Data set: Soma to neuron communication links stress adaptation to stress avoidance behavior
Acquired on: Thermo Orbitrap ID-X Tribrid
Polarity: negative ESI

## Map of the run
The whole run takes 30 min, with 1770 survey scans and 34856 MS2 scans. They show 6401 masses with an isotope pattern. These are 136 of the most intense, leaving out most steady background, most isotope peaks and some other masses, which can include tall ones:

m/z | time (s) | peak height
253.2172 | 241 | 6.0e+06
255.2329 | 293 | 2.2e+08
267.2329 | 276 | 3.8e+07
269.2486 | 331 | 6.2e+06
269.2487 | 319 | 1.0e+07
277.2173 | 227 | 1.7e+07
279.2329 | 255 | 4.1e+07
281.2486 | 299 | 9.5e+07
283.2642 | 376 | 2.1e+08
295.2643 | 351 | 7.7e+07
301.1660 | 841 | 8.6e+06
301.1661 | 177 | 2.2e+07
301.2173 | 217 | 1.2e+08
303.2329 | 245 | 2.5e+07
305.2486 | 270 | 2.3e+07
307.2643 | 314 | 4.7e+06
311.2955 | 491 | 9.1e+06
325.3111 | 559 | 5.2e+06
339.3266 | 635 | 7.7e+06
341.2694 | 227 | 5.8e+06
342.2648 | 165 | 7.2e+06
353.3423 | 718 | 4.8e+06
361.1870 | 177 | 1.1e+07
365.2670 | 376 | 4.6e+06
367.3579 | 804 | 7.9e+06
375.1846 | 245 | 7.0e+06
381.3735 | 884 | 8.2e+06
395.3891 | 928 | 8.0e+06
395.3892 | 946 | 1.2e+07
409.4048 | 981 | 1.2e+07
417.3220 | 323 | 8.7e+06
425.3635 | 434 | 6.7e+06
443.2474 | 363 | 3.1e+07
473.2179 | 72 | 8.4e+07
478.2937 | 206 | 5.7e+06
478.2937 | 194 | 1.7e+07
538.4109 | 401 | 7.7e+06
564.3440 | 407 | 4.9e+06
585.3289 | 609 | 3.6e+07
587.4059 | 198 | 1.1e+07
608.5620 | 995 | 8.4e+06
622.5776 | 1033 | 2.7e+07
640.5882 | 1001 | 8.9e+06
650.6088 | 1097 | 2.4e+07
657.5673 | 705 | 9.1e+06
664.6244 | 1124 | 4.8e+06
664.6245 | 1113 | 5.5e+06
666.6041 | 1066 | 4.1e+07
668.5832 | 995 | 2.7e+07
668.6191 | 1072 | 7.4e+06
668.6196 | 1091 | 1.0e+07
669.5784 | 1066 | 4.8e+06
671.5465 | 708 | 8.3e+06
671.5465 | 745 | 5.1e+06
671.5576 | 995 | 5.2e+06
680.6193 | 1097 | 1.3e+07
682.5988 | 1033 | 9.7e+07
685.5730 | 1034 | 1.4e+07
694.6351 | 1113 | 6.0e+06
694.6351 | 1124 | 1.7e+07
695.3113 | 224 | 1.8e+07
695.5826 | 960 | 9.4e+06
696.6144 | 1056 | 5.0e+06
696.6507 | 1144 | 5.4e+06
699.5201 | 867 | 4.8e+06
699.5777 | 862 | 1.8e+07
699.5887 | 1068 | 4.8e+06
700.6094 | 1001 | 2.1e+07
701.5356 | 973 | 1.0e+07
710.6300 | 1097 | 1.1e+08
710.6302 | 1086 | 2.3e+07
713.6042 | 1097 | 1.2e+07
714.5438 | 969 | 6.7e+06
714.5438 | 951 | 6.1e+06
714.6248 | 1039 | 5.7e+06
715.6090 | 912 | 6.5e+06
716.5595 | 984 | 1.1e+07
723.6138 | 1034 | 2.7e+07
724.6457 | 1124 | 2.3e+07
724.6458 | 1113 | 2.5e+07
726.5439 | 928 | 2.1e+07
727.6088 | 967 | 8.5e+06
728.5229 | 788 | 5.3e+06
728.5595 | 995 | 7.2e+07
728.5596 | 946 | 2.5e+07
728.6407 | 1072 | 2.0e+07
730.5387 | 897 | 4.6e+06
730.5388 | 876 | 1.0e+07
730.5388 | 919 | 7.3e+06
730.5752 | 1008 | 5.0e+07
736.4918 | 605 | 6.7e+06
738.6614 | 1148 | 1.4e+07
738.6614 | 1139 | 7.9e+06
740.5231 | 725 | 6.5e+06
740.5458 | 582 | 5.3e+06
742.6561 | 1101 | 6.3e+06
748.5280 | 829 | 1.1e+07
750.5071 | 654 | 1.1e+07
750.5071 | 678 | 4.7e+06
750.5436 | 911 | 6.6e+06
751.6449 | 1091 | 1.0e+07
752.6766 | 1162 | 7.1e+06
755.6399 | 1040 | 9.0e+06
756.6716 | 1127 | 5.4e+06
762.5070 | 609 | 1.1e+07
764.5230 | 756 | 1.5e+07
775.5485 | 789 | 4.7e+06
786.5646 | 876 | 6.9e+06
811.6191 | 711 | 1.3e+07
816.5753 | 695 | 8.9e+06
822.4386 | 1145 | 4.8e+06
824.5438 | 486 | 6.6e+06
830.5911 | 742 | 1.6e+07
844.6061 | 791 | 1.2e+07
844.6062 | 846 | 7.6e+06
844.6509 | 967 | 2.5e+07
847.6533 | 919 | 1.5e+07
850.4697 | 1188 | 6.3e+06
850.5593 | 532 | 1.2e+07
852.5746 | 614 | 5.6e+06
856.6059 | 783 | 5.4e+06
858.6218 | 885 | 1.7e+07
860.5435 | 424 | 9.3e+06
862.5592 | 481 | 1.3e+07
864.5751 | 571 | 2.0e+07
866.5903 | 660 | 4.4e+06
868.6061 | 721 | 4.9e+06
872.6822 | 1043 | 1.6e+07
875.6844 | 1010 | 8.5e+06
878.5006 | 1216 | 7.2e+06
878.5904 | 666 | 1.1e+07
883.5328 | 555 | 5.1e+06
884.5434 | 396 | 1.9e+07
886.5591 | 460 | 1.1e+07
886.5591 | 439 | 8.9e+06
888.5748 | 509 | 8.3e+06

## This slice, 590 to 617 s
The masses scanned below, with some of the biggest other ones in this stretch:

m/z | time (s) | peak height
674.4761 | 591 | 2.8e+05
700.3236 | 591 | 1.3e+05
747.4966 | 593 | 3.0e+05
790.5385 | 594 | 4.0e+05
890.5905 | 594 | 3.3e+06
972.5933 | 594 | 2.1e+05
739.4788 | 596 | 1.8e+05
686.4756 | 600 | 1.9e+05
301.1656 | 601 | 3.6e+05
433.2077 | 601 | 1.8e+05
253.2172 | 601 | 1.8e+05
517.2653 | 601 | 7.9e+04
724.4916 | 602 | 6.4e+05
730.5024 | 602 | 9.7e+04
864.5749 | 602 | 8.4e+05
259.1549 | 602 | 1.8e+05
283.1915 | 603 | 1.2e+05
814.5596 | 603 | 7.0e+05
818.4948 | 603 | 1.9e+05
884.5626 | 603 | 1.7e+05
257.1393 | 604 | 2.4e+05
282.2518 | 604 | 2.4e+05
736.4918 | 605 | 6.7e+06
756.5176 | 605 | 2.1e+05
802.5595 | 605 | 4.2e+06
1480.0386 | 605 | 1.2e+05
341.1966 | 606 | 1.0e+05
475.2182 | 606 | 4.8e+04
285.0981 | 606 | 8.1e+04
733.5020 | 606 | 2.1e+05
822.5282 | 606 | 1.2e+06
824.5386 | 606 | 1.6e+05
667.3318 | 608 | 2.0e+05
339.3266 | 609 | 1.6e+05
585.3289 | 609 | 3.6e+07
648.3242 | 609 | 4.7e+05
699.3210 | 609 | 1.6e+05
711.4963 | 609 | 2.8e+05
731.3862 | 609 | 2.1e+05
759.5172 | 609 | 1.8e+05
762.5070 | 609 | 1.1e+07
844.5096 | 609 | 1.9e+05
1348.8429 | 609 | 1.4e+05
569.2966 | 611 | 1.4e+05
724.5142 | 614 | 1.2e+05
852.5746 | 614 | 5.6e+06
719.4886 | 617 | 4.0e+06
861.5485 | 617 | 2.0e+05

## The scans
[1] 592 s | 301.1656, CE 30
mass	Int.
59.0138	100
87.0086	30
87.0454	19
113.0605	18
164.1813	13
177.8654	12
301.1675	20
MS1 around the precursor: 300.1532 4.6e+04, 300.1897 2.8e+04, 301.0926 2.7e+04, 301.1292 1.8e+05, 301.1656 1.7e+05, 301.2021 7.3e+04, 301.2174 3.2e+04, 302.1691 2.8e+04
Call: Composition C15H25O6-; not identified further. Estimated probability 0.99.
Peak formulas, by exact mass:
  59.0138 C2H3O2-
  87.0086 C3H3O3-
  87.0454 C4H7O2-
  113.0605 C6H9O2-
  301.1675 precursor

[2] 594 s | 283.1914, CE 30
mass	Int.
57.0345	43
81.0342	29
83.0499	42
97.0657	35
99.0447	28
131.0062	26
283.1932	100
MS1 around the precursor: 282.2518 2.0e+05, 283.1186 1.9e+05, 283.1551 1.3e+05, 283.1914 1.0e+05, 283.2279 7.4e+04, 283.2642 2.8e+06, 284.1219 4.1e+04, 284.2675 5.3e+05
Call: Composition C16H27O4-; not identified further. Estimated probability 0.99.
Peak formulas, by exact mass:
  57.0345 C3H5O-
  81.0342 C5H5O-
  83.0499 C5H7O-
  97.0657 C6H9O-
  99.0447 C5H7O2-
  283.1932 precursor

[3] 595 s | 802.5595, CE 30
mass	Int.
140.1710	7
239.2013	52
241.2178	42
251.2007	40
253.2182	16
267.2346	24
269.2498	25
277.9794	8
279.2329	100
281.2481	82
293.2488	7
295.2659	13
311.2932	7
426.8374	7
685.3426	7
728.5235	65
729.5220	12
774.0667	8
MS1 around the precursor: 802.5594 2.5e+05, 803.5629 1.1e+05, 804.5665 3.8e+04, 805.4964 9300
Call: Level 3: PC 33:2 | C41H78NO8P | [M+CH3COO]-.
Peak formulas, by exact mass:
  239.2013 C15H27O2-
  241.2178 C15H29O2-
  253.2182 C16H29O2-
  279.2329 C18H31O2-
  281.2481 C18H33O2-
  293.2488 C19H33O2-
  728.5235 C40H75NO8P-

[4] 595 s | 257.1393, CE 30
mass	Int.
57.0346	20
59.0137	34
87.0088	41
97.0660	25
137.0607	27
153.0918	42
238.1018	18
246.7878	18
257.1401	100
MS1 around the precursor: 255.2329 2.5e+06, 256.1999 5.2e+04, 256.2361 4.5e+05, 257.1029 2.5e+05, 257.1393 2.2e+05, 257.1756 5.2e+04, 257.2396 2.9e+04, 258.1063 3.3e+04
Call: Composition C13H21O5-; not identified further. Estimated probability 0.97.
Peak formulas, by exact mass:
  57.0346 C3H5O-
  59.0137 C2H3O2-
  87.0088 C3H3O3-
  97.0660 C6H9O-
  137.0607 C8H9O2-
  153.0918 C9H13O2-
  257.1401 precursor

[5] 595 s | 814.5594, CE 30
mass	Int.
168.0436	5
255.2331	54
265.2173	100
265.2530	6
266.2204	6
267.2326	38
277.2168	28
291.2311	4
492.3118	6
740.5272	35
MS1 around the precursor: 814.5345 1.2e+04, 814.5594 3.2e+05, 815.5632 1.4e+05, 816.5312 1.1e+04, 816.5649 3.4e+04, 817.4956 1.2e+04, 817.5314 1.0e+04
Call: PC 34:3, C42H78NO8P, [M+CH3COO]-; phosphatidylcholine by its class-specific fragments.
Peak formulas, by exact mass:
  168.0436 C4H11NO4P-
  255.2331 C16H31O2-
  265.2173 C17H29O2-
  265.2530 C18H33O-
  267.2326 C17H31O2-
  277.2168 C18H29O2-

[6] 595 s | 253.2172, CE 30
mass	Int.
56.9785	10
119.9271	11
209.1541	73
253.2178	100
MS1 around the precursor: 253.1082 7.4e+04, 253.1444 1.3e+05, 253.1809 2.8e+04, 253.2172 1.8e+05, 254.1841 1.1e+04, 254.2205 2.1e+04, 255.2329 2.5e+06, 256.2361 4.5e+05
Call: Composition C16H29O2-; not identified further. Possibly formed in the source. Estimated probability 1.00.
Peak formulas, by exact mass:
  209.1541 C13H21O2-
  253.2178 precursor

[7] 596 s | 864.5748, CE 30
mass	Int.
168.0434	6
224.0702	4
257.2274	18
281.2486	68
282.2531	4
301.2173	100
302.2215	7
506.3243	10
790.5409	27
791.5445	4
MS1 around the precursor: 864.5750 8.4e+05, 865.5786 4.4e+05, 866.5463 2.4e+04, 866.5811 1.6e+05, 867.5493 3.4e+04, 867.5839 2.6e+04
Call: Level 3: PC 18:1_20:5 | C46H80NO8P | [M+CH3COO]-. Double-bond positions are not determined.
Peak formulas, by exact mass:
  168.0434 C4H11NO4P-
  224.0702 C7H15NO5P-
  257.2274 C19H29-
  281.2486 C18H33O2-
  301.2173 C20H29O2-
  506.3243 C25H49NO7P-
  790.5409 C45H77NO8P-

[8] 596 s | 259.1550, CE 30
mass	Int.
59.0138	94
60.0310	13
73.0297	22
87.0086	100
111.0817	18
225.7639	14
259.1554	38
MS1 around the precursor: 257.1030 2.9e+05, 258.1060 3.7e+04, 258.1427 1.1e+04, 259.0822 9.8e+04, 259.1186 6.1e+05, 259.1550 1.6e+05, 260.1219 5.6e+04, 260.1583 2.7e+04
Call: Composition C13H23O5-; not identified further. Estimated probability 1.00.
Peak formulas, by exact mass:
  59.0138 C2H3O2-
  73.0297 C3H5O2-
  87.0086 C3H3O3-
  111.0817 C7H11O-
  259.1554 precursor

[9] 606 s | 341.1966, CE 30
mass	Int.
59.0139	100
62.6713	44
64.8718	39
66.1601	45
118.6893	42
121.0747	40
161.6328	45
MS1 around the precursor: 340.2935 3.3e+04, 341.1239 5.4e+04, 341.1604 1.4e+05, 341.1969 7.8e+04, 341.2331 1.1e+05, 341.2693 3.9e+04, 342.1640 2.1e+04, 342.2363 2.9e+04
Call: Composition C18H29O6-; not identified further. A better scan would help confirm this. The spectrum may be mixed.

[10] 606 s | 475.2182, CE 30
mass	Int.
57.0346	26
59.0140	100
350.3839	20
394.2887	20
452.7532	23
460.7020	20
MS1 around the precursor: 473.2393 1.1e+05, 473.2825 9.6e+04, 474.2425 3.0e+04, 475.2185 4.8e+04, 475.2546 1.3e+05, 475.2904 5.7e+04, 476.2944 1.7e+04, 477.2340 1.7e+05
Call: Ion formula probably C22H35O11-. A better scan would help confirm this. Estimated probability 0.88. The spectrum may be mixed.
Peak formulas, by exact mass:
  57.0346 C3H5O-
  59.0140 C2H3O2-

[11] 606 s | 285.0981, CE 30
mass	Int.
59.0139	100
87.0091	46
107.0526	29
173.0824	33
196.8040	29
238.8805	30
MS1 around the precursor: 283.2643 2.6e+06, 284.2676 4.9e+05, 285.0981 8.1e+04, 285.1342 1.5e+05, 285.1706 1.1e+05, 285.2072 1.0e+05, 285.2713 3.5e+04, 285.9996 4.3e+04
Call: Ion formula probably C13H17O7-. Estimated probability 0.65. The spectrum may be mixed.
Peak formulas, by exact mass:
  59.0139 C2H3O2-
  87.0091 C3H3O3-
  173.0824 C8H13O4-

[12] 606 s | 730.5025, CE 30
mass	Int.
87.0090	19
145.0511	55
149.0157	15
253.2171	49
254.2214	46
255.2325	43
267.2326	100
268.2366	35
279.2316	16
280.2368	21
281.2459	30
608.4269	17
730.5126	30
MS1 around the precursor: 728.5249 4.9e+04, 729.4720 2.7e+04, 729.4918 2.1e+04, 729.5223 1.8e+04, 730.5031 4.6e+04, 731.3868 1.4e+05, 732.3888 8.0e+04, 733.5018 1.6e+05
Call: Ion formula probably C39H73NO9P-. Another ion of the same compound would help confirm this. Estimated probability 0.61.
Peak formulas, by exact mass:
  87.0090 C3H3O3-
  145.0511 C6H9O4-
  253.2171 C16H29O2-
  255.2325 C16H31O2-
  267.2326 C17H31O2-

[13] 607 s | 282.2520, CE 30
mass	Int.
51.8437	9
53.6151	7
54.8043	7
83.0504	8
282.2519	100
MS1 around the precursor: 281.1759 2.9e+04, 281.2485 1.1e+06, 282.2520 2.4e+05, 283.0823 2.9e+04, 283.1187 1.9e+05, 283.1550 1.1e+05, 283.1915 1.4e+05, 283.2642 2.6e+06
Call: Ion formula probably C18H33O2-. The selected precursor is its M+1 isotope peak.

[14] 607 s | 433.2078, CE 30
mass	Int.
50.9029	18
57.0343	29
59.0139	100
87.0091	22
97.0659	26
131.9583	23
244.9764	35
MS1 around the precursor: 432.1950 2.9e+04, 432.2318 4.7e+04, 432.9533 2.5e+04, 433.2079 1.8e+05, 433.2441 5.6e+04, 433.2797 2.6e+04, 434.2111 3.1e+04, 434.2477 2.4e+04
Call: Ion formula probably C20H33O10-. A better scan would help confirm this. Estimated probability 0.88.
Peak formulas, by exact mass:
  57.0343 C3H5O-
  59.0139 C2H3O2-
  87.0091 C3H3O3-
  97.0659 C6H9O-

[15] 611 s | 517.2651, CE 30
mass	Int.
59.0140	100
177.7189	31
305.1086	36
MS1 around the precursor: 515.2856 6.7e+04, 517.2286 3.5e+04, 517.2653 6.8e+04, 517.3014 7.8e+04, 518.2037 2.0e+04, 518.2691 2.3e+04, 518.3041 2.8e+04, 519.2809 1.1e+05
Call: Ion formula probably C25H41O11-. Another ion of the same compound would help confirm this. Estimated probability 0.83. The spectrum may be mixed.
Peak formulas, by exact mass:
  59.0140 C2H3O2-
  305.1086 C9H21O11-

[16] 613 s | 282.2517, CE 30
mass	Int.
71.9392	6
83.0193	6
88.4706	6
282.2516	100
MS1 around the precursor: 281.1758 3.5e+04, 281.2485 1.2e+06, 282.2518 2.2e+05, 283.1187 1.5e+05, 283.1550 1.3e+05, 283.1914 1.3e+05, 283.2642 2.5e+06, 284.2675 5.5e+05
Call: Ion formula probably C18H33O2-. The selected precursor is its M+1 isotope peak.

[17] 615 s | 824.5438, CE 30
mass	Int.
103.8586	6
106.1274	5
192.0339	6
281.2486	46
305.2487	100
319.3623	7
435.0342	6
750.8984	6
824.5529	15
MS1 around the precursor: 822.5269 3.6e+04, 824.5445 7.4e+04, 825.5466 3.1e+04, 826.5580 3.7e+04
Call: Ion formula probably C43H80NNaO10P-. Another ion of the same compound would help confirm this. Estimated probability 0.76.
Peak formulas, by exact mass:
  281.2486 C18H33O2-
  305.2487 C20H33O2-

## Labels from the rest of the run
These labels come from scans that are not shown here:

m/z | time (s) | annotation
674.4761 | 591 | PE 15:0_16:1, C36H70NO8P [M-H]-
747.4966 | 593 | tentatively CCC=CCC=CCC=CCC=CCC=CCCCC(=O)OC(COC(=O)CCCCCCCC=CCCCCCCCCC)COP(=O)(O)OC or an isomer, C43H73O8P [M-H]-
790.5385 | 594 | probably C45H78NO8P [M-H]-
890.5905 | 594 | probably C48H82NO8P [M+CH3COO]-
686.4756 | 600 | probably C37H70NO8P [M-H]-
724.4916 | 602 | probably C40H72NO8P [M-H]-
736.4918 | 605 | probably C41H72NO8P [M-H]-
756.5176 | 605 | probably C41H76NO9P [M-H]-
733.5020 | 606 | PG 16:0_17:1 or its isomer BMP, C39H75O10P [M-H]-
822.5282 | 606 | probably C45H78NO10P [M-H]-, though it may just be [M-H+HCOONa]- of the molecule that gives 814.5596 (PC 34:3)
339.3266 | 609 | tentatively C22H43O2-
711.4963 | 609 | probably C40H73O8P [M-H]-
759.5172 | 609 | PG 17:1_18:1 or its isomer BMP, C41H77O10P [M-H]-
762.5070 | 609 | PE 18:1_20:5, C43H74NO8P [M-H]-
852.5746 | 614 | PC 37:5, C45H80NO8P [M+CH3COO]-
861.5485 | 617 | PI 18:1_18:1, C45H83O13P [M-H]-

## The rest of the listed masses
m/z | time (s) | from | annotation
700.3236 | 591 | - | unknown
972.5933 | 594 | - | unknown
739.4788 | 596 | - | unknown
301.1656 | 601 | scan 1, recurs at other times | C15H25O6- (perhaps background, or a peak's tail)
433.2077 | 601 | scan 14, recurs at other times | tentatively C20H33O10- (perhaps background, or a peak's tail)
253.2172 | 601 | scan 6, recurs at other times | C16H29O2- (perhaps background, or a peak's tail)
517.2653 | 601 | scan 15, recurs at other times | tentatively C25H41O11- (the spectrum may be mixed) (perhaps background, or a peak's tail)
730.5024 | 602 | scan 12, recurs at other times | tentatively C39H73NO9P- (perhaps background, or a peak's tail)
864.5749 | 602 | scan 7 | PC 18:1_20:5, C46H80NO8P [M+CH3COO]-
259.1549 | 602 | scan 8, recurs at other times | C13H23O5- (perhaps background, or a peak's tail)
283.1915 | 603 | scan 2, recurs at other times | C16H27O4- (perhaps background, or a peak's tail)
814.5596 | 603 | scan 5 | PC 34:3, C42H78NO8P [M+CH3COO]-
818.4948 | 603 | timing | probably [M-H+CH3COONa]- of the molecule that gives 736.4918 (C41H72NO8P)
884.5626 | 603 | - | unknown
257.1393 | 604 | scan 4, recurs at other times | C13H21O5- (perhaps background, or a peak's tail)
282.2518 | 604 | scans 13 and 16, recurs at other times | perhaps an isotope peak of C18H33O2- (perhaps background, or a peak's tail)
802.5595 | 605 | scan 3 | PC 33:2, C41H78NO8P [M+CH3COO]-
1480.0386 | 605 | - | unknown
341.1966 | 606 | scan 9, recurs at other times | probably C18H29O6- (the spectrum may be mixed) (perhaps background, or a peak's tail)
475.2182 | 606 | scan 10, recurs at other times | tentatively C22H35O11- (the spectrum may be mixed) (perhaps background, or a peak's tail)
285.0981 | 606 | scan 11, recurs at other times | tentatively C13H17O7- (the spectrum may be mixed) (perhaps background, or a peak's tail)
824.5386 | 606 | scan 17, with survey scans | probably an isotope peak of 822.5282, and not the ion that its scan alone suggests
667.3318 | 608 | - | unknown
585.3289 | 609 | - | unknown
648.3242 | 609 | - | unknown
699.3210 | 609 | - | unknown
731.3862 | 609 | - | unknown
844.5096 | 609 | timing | probably [M-H+CH3COONa]- of the molecule that gives 762.5070 (PE 18:1_20:5)
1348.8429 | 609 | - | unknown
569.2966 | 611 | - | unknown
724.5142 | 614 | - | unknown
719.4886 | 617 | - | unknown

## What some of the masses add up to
- At 605 s, 2 masses probably come from one molecule, C41H72NO8P: 736.4918 [M-H]- and 818.4948 [M-H+CH3COONa]-.
- At 609 s, 2 masses probably come from one molecule, PE 18:1_20:5 (C43H74NO8P): 762.5070 [M-H]- and 844.5096 [M-H+CH3COONa]-.